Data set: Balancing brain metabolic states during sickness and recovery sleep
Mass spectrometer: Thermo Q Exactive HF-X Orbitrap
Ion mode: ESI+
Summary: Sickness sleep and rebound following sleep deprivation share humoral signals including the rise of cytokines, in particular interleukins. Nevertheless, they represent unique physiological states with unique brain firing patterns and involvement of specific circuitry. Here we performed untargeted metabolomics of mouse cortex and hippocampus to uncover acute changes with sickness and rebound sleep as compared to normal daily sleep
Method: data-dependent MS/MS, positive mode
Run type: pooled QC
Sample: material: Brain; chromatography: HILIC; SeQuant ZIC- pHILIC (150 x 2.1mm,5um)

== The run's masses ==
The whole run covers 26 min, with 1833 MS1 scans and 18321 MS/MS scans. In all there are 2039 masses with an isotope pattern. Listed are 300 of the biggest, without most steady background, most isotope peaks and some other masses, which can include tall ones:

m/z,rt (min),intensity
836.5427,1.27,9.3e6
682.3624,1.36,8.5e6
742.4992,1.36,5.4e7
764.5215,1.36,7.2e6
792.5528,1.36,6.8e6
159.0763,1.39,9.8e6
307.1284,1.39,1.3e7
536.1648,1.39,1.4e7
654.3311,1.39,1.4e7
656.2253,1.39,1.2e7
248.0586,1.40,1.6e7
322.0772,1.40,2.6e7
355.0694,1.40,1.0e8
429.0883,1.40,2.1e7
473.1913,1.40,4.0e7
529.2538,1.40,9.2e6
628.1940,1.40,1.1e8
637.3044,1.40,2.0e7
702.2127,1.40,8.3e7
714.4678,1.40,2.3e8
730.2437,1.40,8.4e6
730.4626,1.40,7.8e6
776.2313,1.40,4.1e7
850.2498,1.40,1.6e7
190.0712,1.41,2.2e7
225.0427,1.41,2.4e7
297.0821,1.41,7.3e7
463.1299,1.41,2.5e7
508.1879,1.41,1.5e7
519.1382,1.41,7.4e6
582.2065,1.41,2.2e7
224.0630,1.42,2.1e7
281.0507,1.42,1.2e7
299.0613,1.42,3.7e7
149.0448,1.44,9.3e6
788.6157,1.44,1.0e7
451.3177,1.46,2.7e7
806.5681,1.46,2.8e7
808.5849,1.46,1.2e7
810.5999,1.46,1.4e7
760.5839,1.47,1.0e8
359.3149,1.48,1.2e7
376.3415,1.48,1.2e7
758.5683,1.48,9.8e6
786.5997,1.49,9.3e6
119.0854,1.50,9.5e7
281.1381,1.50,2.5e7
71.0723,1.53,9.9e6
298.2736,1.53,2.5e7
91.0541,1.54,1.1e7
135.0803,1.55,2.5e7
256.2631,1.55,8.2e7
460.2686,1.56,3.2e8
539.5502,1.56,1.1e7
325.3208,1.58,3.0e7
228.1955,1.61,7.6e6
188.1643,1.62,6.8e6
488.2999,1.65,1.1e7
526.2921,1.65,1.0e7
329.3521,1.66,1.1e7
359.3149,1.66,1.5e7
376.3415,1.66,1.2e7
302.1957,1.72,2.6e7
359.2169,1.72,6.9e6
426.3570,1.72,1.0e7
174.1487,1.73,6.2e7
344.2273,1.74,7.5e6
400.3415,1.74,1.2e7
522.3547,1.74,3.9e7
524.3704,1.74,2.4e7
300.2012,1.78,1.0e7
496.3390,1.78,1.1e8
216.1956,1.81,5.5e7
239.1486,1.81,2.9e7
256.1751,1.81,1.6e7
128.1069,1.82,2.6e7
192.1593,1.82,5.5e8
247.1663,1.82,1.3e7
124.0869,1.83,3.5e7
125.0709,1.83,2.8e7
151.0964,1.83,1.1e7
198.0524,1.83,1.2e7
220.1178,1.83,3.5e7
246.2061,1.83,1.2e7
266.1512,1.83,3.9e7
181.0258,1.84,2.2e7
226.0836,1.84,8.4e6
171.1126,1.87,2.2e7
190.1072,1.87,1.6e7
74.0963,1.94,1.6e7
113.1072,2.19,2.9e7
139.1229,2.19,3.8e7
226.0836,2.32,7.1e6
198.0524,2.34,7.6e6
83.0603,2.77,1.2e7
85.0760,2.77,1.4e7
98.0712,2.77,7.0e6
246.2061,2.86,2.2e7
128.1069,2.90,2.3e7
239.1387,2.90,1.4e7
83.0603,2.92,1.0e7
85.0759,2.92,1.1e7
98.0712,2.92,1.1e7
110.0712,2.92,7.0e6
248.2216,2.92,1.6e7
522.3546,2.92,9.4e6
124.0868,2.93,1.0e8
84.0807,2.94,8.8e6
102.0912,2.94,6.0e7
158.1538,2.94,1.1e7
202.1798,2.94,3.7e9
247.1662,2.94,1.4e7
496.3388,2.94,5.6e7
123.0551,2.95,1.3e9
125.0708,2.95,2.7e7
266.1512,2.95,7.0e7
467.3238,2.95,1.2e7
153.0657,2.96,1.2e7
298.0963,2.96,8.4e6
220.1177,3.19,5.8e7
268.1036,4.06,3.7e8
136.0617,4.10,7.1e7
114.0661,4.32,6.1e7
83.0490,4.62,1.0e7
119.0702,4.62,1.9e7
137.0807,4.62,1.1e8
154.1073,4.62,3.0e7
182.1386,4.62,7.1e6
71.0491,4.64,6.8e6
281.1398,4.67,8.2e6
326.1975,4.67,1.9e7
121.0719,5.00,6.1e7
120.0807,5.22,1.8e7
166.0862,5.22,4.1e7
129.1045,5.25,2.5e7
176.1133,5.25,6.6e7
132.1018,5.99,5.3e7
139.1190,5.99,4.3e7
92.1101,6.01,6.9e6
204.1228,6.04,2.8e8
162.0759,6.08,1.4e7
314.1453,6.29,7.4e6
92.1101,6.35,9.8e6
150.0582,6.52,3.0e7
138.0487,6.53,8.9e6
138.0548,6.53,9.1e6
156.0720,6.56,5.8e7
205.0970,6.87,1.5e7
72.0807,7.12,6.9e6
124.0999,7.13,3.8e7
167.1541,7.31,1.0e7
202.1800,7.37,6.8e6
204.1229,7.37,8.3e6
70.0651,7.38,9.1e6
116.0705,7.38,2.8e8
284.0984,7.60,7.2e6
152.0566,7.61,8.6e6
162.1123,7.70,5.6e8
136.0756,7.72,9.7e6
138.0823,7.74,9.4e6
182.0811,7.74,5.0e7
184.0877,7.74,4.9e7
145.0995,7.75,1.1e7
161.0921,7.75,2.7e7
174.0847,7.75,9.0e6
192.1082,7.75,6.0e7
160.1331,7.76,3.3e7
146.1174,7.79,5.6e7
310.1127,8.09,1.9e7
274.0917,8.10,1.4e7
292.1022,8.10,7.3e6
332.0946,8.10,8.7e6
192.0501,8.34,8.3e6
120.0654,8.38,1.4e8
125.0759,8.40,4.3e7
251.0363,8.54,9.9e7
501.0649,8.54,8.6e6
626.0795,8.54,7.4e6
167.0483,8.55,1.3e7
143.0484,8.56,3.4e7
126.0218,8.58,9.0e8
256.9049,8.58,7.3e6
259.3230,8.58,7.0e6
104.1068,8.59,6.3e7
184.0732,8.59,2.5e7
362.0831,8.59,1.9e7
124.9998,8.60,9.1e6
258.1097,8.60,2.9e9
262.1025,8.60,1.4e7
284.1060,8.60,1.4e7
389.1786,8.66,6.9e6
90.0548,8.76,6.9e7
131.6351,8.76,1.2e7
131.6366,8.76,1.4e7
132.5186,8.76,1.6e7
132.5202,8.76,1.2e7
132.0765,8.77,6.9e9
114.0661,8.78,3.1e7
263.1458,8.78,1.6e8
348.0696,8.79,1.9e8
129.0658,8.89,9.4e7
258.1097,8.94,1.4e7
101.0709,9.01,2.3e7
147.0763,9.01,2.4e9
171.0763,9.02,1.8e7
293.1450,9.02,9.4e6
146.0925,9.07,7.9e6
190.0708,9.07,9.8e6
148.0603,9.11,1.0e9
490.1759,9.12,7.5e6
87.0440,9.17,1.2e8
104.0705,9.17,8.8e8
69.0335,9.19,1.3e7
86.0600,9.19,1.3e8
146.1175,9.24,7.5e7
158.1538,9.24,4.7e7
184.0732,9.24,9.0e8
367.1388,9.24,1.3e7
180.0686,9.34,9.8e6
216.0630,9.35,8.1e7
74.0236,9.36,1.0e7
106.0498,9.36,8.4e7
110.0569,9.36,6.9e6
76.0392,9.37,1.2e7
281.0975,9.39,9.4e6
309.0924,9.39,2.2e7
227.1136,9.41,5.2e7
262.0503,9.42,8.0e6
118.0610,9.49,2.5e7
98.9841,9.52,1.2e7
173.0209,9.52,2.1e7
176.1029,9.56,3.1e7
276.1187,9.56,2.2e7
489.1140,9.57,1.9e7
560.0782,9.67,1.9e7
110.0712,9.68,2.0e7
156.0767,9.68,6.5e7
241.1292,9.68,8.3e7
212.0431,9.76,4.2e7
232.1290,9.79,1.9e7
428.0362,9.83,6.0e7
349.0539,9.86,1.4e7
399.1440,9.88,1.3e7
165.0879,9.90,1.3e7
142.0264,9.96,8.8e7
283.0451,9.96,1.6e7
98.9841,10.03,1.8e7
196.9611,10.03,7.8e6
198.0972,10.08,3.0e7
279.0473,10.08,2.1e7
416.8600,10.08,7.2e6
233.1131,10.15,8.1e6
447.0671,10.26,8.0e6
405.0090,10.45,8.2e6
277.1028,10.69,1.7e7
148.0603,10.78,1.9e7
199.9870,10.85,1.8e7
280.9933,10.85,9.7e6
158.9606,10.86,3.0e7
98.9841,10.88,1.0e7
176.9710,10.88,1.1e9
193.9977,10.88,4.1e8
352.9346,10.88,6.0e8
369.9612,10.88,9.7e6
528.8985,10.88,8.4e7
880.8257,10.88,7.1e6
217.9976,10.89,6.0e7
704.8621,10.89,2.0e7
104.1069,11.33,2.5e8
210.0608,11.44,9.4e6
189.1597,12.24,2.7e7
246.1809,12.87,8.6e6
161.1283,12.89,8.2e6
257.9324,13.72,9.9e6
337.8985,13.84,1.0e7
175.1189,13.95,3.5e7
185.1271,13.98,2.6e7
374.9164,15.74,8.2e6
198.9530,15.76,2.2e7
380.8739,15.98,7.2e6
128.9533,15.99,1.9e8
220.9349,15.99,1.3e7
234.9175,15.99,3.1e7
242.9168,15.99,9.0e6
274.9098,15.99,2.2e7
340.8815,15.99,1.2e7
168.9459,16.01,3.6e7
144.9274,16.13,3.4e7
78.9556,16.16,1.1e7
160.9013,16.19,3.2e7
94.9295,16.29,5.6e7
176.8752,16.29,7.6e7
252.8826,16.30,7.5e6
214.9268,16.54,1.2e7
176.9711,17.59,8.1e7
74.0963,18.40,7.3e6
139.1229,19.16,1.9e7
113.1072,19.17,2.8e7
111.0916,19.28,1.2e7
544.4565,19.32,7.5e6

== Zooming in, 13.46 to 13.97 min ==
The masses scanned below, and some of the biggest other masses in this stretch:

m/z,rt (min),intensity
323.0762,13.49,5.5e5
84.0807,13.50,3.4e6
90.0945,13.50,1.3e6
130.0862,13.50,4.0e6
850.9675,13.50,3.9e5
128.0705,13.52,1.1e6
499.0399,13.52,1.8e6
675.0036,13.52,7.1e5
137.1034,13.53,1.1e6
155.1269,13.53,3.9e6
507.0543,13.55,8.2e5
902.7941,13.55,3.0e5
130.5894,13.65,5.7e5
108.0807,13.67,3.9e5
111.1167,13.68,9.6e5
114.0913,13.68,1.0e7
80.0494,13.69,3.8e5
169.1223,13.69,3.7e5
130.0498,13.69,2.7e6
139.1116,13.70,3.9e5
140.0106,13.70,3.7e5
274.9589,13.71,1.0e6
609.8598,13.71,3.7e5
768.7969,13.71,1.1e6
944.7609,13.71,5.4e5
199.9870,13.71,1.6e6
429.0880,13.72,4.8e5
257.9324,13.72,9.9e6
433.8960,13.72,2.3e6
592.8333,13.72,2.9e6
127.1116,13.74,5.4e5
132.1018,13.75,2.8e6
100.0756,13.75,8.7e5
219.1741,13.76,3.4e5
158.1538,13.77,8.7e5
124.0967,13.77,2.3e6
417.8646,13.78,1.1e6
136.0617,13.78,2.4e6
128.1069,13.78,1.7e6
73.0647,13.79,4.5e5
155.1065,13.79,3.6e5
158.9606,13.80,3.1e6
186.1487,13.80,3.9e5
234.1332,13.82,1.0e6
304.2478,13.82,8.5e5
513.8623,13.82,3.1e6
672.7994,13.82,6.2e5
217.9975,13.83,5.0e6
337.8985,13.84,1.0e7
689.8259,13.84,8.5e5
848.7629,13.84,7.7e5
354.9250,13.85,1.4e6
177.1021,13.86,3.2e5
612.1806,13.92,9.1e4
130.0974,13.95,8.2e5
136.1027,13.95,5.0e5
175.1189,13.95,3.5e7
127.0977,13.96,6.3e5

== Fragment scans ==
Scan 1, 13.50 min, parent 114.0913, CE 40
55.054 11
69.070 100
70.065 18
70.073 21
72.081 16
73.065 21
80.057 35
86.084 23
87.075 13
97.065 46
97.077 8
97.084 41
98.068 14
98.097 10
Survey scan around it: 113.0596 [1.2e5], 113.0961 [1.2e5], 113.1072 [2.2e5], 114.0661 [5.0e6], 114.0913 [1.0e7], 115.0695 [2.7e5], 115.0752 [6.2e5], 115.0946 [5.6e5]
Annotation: C6H12NO+; most likely C6H11NO as [M+H]+. No structure assigned. Confidence 0.85.
Fragment ions: 97.065 = C6H9O+ loss of NH3; 73.065 = C4H9O+ loss of C2H3N; 72.081 = C4H10N+ loss of C2H2O; 70.065 = C4H8N+ loss of C2H4O; 69.070 = C5H9+ loss of CH3NO; 55.054 = C4H7+ loss of C2H5NO

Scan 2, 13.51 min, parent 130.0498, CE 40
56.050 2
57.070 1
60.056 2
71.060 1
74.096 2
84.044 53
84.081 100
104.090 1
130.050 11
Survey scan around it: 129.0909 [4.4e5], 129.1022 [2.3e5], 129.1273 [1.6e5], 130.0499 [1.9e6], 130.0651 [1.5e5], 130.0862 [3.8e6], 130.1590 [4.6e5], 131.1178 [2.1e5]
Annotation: The ion is C5H8NO3+. The spectrum may be mixed.

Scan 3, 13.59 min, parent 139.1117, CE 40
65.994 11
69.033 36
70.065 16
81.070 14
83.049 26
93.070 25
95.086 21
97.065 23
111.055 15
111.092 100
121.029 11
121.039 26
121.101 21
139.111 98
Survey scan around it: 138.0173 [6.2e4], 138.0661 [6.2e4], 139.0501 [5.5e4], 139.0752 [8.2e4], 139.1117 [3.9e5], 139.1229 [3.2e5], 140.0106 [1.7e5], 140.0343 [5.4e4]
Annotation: By mass alone: 121.101 C9H13+, 111.092 C6H11N2+, 97.065 C6H9O+, 95.086 C7H11+, 93.070 C7H9+, 83.049 C5H7O+, 81.070 C6H9+, 70.065 C4H8N+, 69.033 C4H5O+. The spectrum may be mixed.

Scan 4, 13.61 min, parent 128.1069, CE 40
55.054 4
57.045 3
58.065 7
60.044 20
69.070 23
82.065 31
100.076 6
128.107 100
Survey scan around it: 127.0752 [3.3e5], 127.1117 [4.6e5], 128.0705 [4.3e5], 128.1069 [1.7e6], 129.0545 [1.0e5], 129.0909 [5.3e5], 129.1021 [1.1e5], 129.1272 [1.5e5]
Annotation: The ion is C7H14NO+. Confidence 1.00.
Fragment ions: 128.107 = precursor; 100.076 = C5H10NO+ loss of C2H4; 82.065 = C5H8N+ loss of C2H6O; 69.070 = C5H9+ loss of C2H5NO; 60.044 = C2H6NO+ loss of C5H8; 58.065 = C3H8N+ loss of C4H6O; 55.054 = C4H7+ loss of C3H7NO

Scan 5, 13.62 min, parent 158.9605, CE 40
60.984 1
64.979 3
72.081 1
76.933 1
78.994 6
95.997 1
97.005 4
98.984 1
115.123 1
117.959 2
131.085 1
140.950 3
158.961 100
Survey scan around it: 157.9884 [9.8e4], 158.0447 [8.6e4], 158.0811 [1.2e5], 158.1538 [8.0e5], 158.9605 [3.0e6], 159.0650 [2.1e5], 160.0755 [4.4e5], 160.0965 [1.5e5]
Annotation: The ion is CH5O5P2+. Another ion of the same compound would help confirm this. Confidence 0.97.
Fragment ions: 158.961 = precursor; 140.950 = CH3O4P2+ loss of H2O

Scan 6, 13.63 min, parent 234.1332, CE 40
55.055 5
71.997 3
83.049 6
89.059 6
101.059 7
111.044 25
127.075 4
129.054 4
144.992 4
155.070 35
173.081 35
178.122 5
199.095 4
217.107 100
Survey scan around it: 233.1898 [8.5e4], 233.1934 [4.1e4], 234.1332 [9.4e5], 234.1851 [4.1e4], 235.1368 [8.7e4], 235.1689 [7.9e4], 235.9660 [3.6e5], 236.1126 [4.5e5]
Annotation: The ion is C10H20NO5+. Confidence 1.00.
Fragment ions: 217.107 = C10H17O5+ loss of NH3; 173.081 = C8H13O4+ loss of C2H7NO; 155.070 = C8H11O3+; 129.054 = C6H9O3+; 127.075 = C7H11O2+; 111.044 = C6H7O2+; 101.059 = C5H9O2+; 89.059 = C4H9O2+; 83.049 = C5H7O+; 55.055 = C4H7+

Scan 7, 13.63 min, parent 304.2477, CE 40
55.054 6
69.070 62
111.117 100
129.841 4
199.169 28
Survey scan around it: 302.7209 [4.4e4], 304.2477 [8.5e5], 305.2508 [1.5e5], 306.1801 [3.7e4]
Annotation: The ion is C16H34NO4+. Confidence 1.00.
Fragment ions: 199.169 = C12H23O2+; 111.117 = C8H15+; 69.070 = C5H9+; 55.054 = C4H7+

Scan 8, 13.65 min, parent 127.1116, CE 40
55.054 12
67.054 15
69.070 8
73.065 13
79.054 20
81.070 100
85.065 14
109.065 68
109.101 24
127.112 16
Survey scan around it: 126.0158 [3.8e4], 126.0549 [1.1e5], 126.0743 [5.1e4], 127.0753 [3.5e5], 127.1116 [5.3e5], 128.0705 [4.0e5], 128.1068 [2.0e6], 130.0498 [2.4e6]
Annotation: C8H15O+; most likely C8H14O as [M+H]+. No structure assigned. Confidence 0.94.
Fragment ions: 127.112 = precursor; 109.101 = C8H13+ loss of H2O; 85.065 = C5H9O+ loss of C3H6; 81.070 = C6H9+ loss of C2H6O; 79.054 = C6H7+; 73.065 = C4H9O+ loss of C4H6; 69.070 = C5H9+ loss of C3H6O; 67.054 = C5H7+ loss of C3H8O; 55.054 = C4H7+ loss of C4H8O

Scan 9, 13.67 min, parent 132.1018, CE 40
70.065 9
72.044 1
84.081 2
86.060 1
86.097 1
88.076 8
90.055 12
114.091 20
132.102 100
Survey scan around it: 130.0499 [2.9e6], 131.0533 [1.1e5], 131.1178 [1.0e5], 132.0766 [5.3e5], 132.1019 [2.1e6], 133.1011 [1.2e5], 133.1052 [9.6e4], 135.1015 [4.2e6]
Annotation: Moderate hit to 4-(2-Hydroxyethyl)morpholine, OCCN1CCOCC1; C6H13NO2 as [M+H]+. The formula is firmer than the structure.
Fragment ions: 132.102 = precursor; 114.091 = C6H12NO+ loss of H2O; 88.076 = C4H10NO+ loss of C2H4O; 86.097 = C5H12N+ loss of CH2O2; 84.081 = C5H10N+ loss of CH4O2; 70.065 = C4H8N+ loss of C2H6O2

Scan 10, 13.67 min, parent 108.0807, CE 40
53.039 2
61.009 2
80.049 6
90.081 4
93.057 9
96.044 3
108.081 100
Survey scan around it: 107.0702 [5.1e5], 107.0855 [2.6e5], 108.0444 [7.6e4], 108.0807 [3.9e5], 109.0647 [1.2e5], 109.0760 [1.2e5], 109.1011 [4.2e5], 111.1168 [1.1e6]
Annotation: C7H10N+; most likely C7H9N as [M+H]+. No structure assigned. Confidence 0.84.
Possible structures for C7H9N [M+H]+ (probability): 3-ethylpyridine, CCc1cccnc1: 0.16; 2-ethylpyridine, CCc1ccccn1: 0.10; 4-Methylaniline, Cc1ccc(N)cc1: 0.05; 4-ethylpyridine, CCc1ccncc1: 0.04; o-Toluidine, Cc1ccccc1N: 0.03; other: 0.62
Fragment ions: 108.081 = precursor; 93.057 = C6H7N+•; 80.049 = C5H6N+ loss of C2H4; 53.039 = C4H5+ loss of C3H5N

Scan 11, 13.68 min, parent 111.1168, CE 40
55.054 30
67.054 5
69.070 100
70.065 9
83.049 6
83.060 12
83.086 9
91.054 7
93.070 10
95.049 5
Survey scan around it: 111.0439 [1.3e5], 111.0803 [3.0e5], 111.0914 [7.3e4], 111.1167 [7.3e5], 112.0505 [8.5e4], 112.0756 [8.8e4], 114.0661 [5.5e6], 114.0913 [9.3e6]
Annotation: The ion is C8H15+. Confidence 1.00.
Fragment ions: 83.086 = C6H11+ loss of C2H4; 69.070 = C5H9+ loss of C3H6; 67.054 = C5H7+ loss of C3H8; 55.054 = C4H7+ loss of C4H8

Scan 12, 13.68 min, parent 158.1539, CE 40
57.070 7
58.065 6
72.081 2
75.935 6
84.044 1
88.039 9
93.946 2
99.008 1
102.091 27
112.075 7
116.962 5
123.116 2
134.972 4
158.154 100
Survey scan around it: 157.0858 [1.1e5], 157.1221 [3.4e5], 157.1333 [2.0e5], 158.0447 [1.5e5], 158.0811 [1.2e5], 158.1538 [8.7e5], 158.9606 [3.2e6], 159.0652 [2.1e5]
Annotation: The ion is C9H20NO+. Confidence 0.95.
Fragment ions: 158.154 = precursor; 123.116 = C9H15+ loss of H2O + NH3; 102.091 = C5H12NO+ loss of C4H8; 72.081 = C4H10N+ loss of C5H10O; 58.065 = C3H8N+; 57.070 = C4H9+

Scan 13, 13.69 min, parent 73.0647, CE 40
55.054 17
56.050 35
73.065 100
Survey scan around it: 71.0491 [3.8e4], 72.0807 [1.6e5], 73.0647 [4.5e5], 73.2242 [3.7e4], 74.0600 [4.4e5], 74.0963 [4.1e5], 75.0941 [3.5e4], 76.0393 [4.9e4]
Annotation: C4H9O+; most likely C4H8O as [M+H]+. No structure assigned.

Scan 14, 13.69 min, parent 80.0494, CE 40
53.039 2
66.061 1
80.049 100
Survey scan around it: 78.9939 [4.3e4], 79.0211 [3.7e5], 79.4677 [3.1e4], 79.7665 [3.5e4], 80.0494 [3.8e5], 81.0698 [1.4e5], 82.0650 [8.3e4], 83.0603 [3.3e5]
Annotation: The ion is C5H6N+. A better scan would help confirm this. Confidence 0.91.
Fragment ions: 80.049 = precursor; 53.039 = C4H5+ loss of HCN

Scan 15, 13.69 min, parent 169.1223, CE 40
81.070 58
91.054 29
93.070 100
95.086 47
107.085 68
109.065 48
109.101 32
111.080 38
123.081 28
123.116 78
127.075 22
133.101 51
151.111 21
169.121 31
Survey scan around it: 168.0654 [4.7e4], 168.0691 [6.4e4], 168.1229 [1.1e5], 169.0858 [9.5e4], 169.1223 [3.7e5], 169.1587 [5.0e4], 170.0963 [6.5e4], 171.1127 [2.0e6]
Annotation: C10H17O2+; most likely C10H16O2 as [M+H]+. No structure assigned. Confidence 0.99.
Fragment ions: 169.121 = precursor; 151.111 = C10H15O+ loss of H2O; 133.101 = C10H13+ loss of 2 H2O; 127.075 = C7H11O2+ loss of C3H6; 123.116 = C9H15+ loss of CH2O2; 123.081 = C8H11O+ loss of C2H6O; 111.080 = C7H11O+ loss of C3H6O; 109.101 = C8H13+ loss of C2H4O2; 109.065 = C7H9O+ loss of C3H8O; 107.085 = C8H11+ loss of C2H6O2; 95.086 = C7H11+ loss of C3H6O2; 93.070 = C7H9+ loss of C3H8O2; 91.054 = C7H7+; 81.070 = C6H9+ loss of C4H8O2

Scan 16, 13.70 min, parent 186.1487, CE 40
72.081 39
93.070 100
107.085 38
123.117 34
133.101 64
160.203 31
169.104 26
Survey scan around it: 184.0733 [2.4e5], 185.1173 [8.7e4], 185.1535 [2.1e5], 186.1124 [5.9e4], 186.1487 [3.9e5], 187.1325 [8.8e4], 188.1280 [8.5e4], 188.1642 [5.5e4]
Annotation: The ion is C10H20NO2+. Confidence 1.00.
Fragment ions: 133.101 = C10H13+ loss of 2 H2O + NH3; 123.117 = C9H15+ loss of CH5NO2; 107.085 = C8H11+; 93.070 = C7H9+; 72.081 = C4H10N+

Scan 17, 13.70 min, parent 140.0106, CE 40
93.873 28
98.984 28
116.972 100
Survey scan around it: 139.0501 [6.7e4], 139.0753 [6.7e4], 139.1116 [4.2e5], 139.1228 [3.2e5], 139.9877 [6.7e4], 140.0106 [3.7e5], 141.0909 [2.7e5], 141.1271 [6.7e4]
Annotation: Best ion formula, uncertain: C2H7NO4P+.

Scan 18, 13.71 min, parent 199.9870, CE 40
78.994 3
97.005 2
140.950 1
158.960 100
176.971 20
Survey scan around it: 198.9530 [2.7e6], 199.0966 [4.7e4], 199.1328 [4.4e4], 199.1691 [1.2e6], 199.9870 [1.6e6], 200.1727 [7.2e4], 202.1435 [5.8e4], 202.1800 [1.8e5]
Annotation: Best ion formula, uncertain: C3H8NO5P2+. Confidence 0.83.
Fragment ions: 158.960 = CH5O5P2+ loss of C2H3N

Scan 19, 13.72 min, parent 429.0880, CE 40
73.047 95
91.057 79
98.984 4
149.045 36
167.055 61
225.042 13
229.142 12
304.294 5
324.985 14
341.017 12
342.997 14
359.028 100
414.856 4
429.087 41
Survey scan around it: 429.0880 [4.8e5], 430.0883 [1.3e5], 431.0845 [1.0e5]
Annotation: Likely siloxane background ion. Confidence 0.95.

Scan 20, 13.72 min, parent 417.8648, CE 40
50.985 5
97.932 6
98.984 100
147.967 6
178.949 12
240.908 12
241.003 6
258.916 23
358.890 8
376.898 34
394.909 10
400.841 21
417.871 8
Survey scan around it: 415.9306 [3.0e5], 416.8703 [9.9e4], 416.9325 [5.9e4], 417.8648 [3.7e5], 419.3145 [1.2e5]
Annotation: Likely inorganic or metal-containing ion. Confidence 0.80.

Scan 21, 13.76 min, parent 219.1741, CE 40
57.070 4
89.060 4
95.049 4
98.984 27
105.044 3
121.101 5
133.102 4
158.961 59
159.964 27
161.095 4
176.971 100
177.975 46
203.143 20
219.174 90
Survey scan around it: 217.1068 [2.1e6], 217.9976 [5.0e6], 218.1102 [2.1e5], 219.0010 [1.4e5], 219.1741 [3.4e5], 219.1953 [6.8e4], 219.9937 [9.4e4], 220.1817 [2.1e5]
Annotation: Best ion formula, uncertain: C15H23O+. Some main peaks are unassigned, so the spectrum may be mixed.

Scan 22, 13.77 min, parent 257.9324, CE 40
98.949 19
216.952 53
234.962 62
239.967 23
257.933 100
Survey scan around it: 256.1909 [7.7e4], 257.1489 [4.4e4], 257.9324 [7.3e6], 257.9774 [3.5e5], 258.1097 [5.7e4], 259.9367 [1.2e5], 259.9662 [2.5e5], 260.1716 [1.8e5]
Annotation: Likely inorganic or metal-containing ion. Confidence 0.65.

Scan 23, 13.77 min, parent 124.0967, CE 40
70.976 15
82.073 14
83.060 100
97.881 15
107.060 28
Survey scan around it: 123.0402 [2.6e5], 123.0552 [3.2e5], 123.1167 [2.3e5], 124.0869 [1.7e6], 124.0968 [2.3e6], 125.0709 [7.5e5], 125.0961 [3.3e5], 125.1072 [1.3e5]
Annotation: No annotation.

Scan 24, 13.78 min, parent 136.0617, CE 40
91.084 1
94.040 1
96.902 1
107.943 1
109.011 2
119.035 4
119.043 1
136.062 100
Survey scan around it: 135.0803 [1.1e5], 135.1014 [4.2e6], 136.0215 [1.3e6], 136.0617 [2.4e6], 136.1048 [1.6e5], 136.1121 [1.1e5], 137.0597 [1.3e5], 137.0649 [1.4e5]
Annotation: The ion is C5H6N5+. Confidence 1.00.
Fragment ions: 136.062 = precursor; 119.035 = C5H3N4+ loss of NH3; 94.040 = C4H4N3+ loss of CH2N2

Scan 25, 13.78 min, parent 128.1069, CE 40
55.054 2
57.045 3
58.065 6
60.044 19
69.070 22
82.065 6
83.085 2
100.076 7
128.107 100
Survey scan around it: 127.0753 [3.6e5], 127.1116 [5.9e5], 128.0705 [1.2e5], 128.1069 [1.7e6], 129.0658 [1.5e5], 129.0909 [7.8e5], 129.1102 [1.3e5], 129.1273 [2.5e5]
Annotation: The ion is C7H14NO+. Confidence 1.00.
Fragment ions: 128.107 = precursor; 100.076 = C5H10NO+ loss of C2H4; 83.085 = C6H11+ loss of CH3NO; 82.065 = C5H8N+ loss of C2H6O; 69.070 = C5H9+ loss of C2H5NO; 60.044 = C2H6NO+ loss of C5H8; 58.065 = C3H8N+ loss of C4H6O; 55.054 = C4H7+ loss of C3H7NO

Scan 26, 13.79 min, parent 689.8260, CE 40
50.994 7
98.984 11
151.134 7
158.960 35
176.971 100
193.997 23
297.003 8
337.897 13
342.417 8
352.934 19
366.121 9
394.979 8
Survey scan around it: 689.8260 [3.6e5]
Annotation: Likely inorganic or metal-containing ion. Confidence 0.80.

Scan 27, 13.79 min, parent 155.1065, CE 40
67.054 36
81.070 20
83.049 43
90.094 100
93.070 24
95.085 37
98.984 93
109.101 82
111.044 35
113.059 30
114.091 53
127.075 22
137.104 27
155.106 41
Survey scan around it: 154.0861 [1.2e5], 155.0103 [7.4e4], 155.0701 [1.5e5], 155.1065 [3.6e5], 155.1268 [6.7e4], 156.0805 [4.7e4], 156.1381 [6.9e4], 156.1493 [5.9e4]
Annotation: C9H15O2+; most likely C9H14O2 as [M+H]+. No structure assigned. Confidence 0.86.
Fragment ions: 155.106 = precursor; 127.075 = C7H11O2+ loss of C2H4; 113.059 = C6H9O2+ loss of C3H6; 111.044 = C6H7O2+ loss of C3H8; 109.101 = C8H13+ loss of CH2O2; 95.085 = C7H11+ loss of C2H4O2; 93.070 = C7H9+ loss of C2H6O2; 83.049 = C5H7O+ loss of C4H8O; 81.070 = C6H9+ loss of C3H6O2; 67.054 = C5H7+ loss of C4H8O2

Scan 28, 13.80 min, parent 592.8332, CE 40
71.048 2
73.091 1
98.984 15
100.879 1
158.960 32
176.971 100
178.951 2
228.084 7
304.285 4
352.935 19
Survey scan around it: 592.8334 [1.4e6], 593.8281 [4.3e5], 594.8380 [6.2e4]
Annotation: Likely inorganic or metal-containing ion. Confidence 0.80.

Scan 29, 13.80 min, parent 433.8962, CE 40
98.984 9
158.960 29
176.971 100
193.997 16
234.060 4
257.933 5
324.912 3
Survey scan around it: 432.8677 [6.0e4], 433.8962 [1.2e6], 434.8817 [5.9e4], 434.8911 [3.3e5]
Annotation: Likely inorganic or metal-containing ion. Confidence 0.80.

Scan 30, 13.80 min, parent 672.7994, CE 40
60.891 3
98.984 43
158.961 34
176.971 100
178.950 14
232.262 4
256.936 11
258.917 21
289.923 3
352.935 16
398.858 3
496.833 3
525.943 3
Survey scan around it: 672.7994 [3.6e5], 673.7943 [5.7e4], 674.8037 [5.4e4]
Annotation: Likely inorganic or metal-containing ion. Confidence 0.80.

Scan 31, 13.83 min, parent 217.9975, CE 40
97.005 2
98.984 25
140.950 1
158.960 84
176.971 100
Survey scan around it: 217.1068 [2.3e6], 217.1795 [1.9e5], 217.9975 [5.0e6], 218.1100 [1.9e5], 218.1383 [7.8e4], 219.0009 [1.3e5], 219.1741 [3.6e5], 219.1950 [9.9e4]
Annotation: Best ion formula, uncertain: C3H10NO6P2+. Confidence 0.68. Likely class: Organic phosphonic acids and derivatives.
Fragment ions: 176.971 = CH7O6P2+ loss of C2H3N; 158.960 = CH5O5P2+ loss of C2H5NO

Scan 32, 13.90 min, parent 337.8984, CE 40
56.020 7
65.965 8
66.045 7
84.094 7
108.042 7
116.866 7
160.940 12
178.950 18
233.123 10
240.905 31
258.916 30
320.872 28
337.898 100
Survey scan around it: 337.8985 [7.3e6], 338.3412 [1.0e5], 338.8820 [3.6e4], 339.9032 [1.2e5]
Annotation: Likely inorganic or metal-containing ion. Confidence 0.80.

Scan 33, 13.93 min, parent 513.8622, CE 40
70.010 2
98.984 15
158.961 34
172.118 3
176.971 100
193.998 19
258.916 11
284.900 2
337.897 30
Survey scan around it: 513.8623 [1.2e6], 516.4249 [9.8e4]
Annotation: Likely inorganic or metal-containing ion. Confidence 0.80.

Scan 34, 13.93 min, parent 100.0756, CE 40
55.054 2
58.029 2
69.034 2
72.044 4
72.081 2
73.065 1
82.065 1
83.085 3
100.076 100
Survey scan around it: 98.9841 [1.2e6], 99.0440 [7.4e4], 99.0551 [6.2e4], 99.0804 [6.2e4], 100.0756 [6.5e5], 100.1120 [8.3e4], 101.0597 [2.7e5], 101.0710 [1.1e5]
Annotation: C5H10NO+; most likely C5H9NO as [M+H]+. No structure assigned. Confidence 0.85.
Possible structures for C5H9NO [M+H]+ (probability): Butyl isocyanate, CCCCN=C=O: 0.08; 4-ethylazetidin-2-one, CCC1CC(=O)N1: 0.07; other: 0.85
Fragment ions: 100.076 = precursor; 82.065 = C5H8N+ loss of H2O; 73.065 = C4H9O+ loss of HCN; 72.081 = C4H10N+ loss of CO; 72.044 = C3H6NO+ loss of C2H4; 69.034 = C4H5O+ loss of CH5N; 58.029 = C2H4NO+ loss of C3H6; 55.054 = C4H7+ loss of CH3NO

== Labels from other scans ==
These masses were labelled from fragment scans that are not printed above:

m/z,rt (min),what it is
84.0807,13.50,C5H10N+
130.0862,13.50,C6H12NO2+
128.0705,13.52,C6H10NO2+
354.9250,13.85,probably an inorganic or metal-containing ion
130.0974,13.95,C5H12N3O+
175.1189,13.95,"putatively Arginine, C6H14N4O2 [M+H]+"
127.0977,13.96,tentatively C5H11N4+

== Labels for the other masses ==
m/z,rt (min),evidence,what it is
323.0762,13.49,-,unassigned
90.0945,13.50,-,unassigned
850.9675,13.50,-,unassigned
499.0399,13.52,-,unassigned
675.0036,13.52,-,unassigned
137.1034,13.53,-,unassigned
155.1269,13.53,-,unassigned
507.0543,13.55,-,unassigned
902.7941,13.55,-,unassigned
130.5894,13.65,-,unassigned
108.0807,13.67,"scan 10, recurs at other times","probably C7H9N [M+H]+ (perhaps background, or a peak's tail)"
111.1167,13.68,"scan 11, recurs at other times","C8H15+ (perhaps background, or a peak's tail)"
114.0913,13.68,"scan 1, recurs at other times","probably C6H11NO [M+H]+ (perhaps background, or a peak's tail)"
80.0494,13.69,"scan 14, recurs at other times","probably C5H6N+ (perhaps background, or a peak's tail)"
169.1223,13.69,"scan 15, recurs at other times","probably C10H16O2 [M+H]+ (perhaps background, or a peak's tail)"
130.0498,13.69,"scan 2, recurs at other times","probably C5H8NO3+ (the spectrum may be mixed) (perhaps background, or a peak's tail)"
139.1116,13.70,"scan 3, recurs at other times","unassigned (perhaps background, or a peak's tail)"
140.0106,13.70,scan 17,tentatively C2H7NO4P+
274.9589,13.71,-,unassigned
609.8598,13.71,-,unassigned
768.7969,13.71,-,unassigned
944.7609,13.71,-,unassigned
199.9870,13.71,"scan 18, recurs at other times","tentatively C3H8NO5P2+ (perhaps background, or a peak's tail)"
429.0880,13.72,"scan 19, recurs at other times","probably a siloxane background ion (perhaps background, or a peak's tail)"
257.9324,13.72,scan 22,probably an inorganic or metal-containing ion
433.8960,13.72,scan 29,probably an inorganic or metal-containing ion
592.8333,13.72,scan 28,probably an inorganic or metal-containing ion
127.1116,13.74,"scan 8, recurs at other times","probably C8H14O [M+H]+ (perhaps background, or a peak's tail)"
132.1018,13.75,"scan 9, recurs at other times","tentatively 4-(2-Hydroxyethyl)morpholine or an isomer, C6H13NO2 [M+H]+, usually a lab contaminant (perhaps background, or a peak's tail)"
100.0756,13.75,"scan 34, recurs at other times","probably C5H9NO [M+H]+ (perhaps background, or a peak's tail)"
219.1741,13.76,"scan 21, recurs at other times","tentatively C15H23O+ (the spectrum may be mixed) (perhaps background, or a peak's tail)"
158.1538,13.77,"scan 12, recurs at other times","C9H20NO+ (perhaps background, or a peak's tail)"
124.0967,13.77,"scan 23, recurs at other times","unassigned (perhaps background, or a peak's tail)"
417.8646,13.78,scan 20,probably an inorganic or metal-containing ion
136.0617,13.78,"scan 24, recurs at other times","C5H6N5+ (perhaps background, or a peak's tail)"
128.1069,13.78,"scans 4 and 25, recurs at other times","C7H14NO+ (perhaps background, or a peak's tail)"
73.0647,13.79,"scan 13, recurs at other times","probably C4H8O [M+H]+ (perhaps background, or a peak's tail)"
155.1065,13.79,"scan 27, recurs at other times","probably C9H14O2 [M+H]+ (perhaps background, or a peak's tail)"
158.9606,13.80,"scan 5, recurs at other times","probably CH5O5P2+ (perhaps background, or a peak's tail)"
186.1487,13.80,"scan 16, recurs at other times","C10H20NO2+ (perhaps background, or a peak's tail)"
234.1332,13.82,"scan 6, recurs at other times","C10H20NO5+ (perhaps background, or a peak's tail)"
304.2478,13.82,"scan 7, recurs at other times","C16H34NO4+ (perhaps background, or a peak's tail)"
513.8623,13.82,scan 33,probably an inorganic or metal-containing ion
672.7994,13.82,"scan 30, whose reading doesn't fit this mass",unassigned
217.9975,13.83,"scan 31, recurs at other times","tentatively C3H10NO6P2+ (perhaps background, or a peak's tail)"
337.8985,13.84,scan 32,probably an inorganic or metal-containing ion
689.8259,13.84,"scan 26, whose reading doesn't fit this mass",unassigned
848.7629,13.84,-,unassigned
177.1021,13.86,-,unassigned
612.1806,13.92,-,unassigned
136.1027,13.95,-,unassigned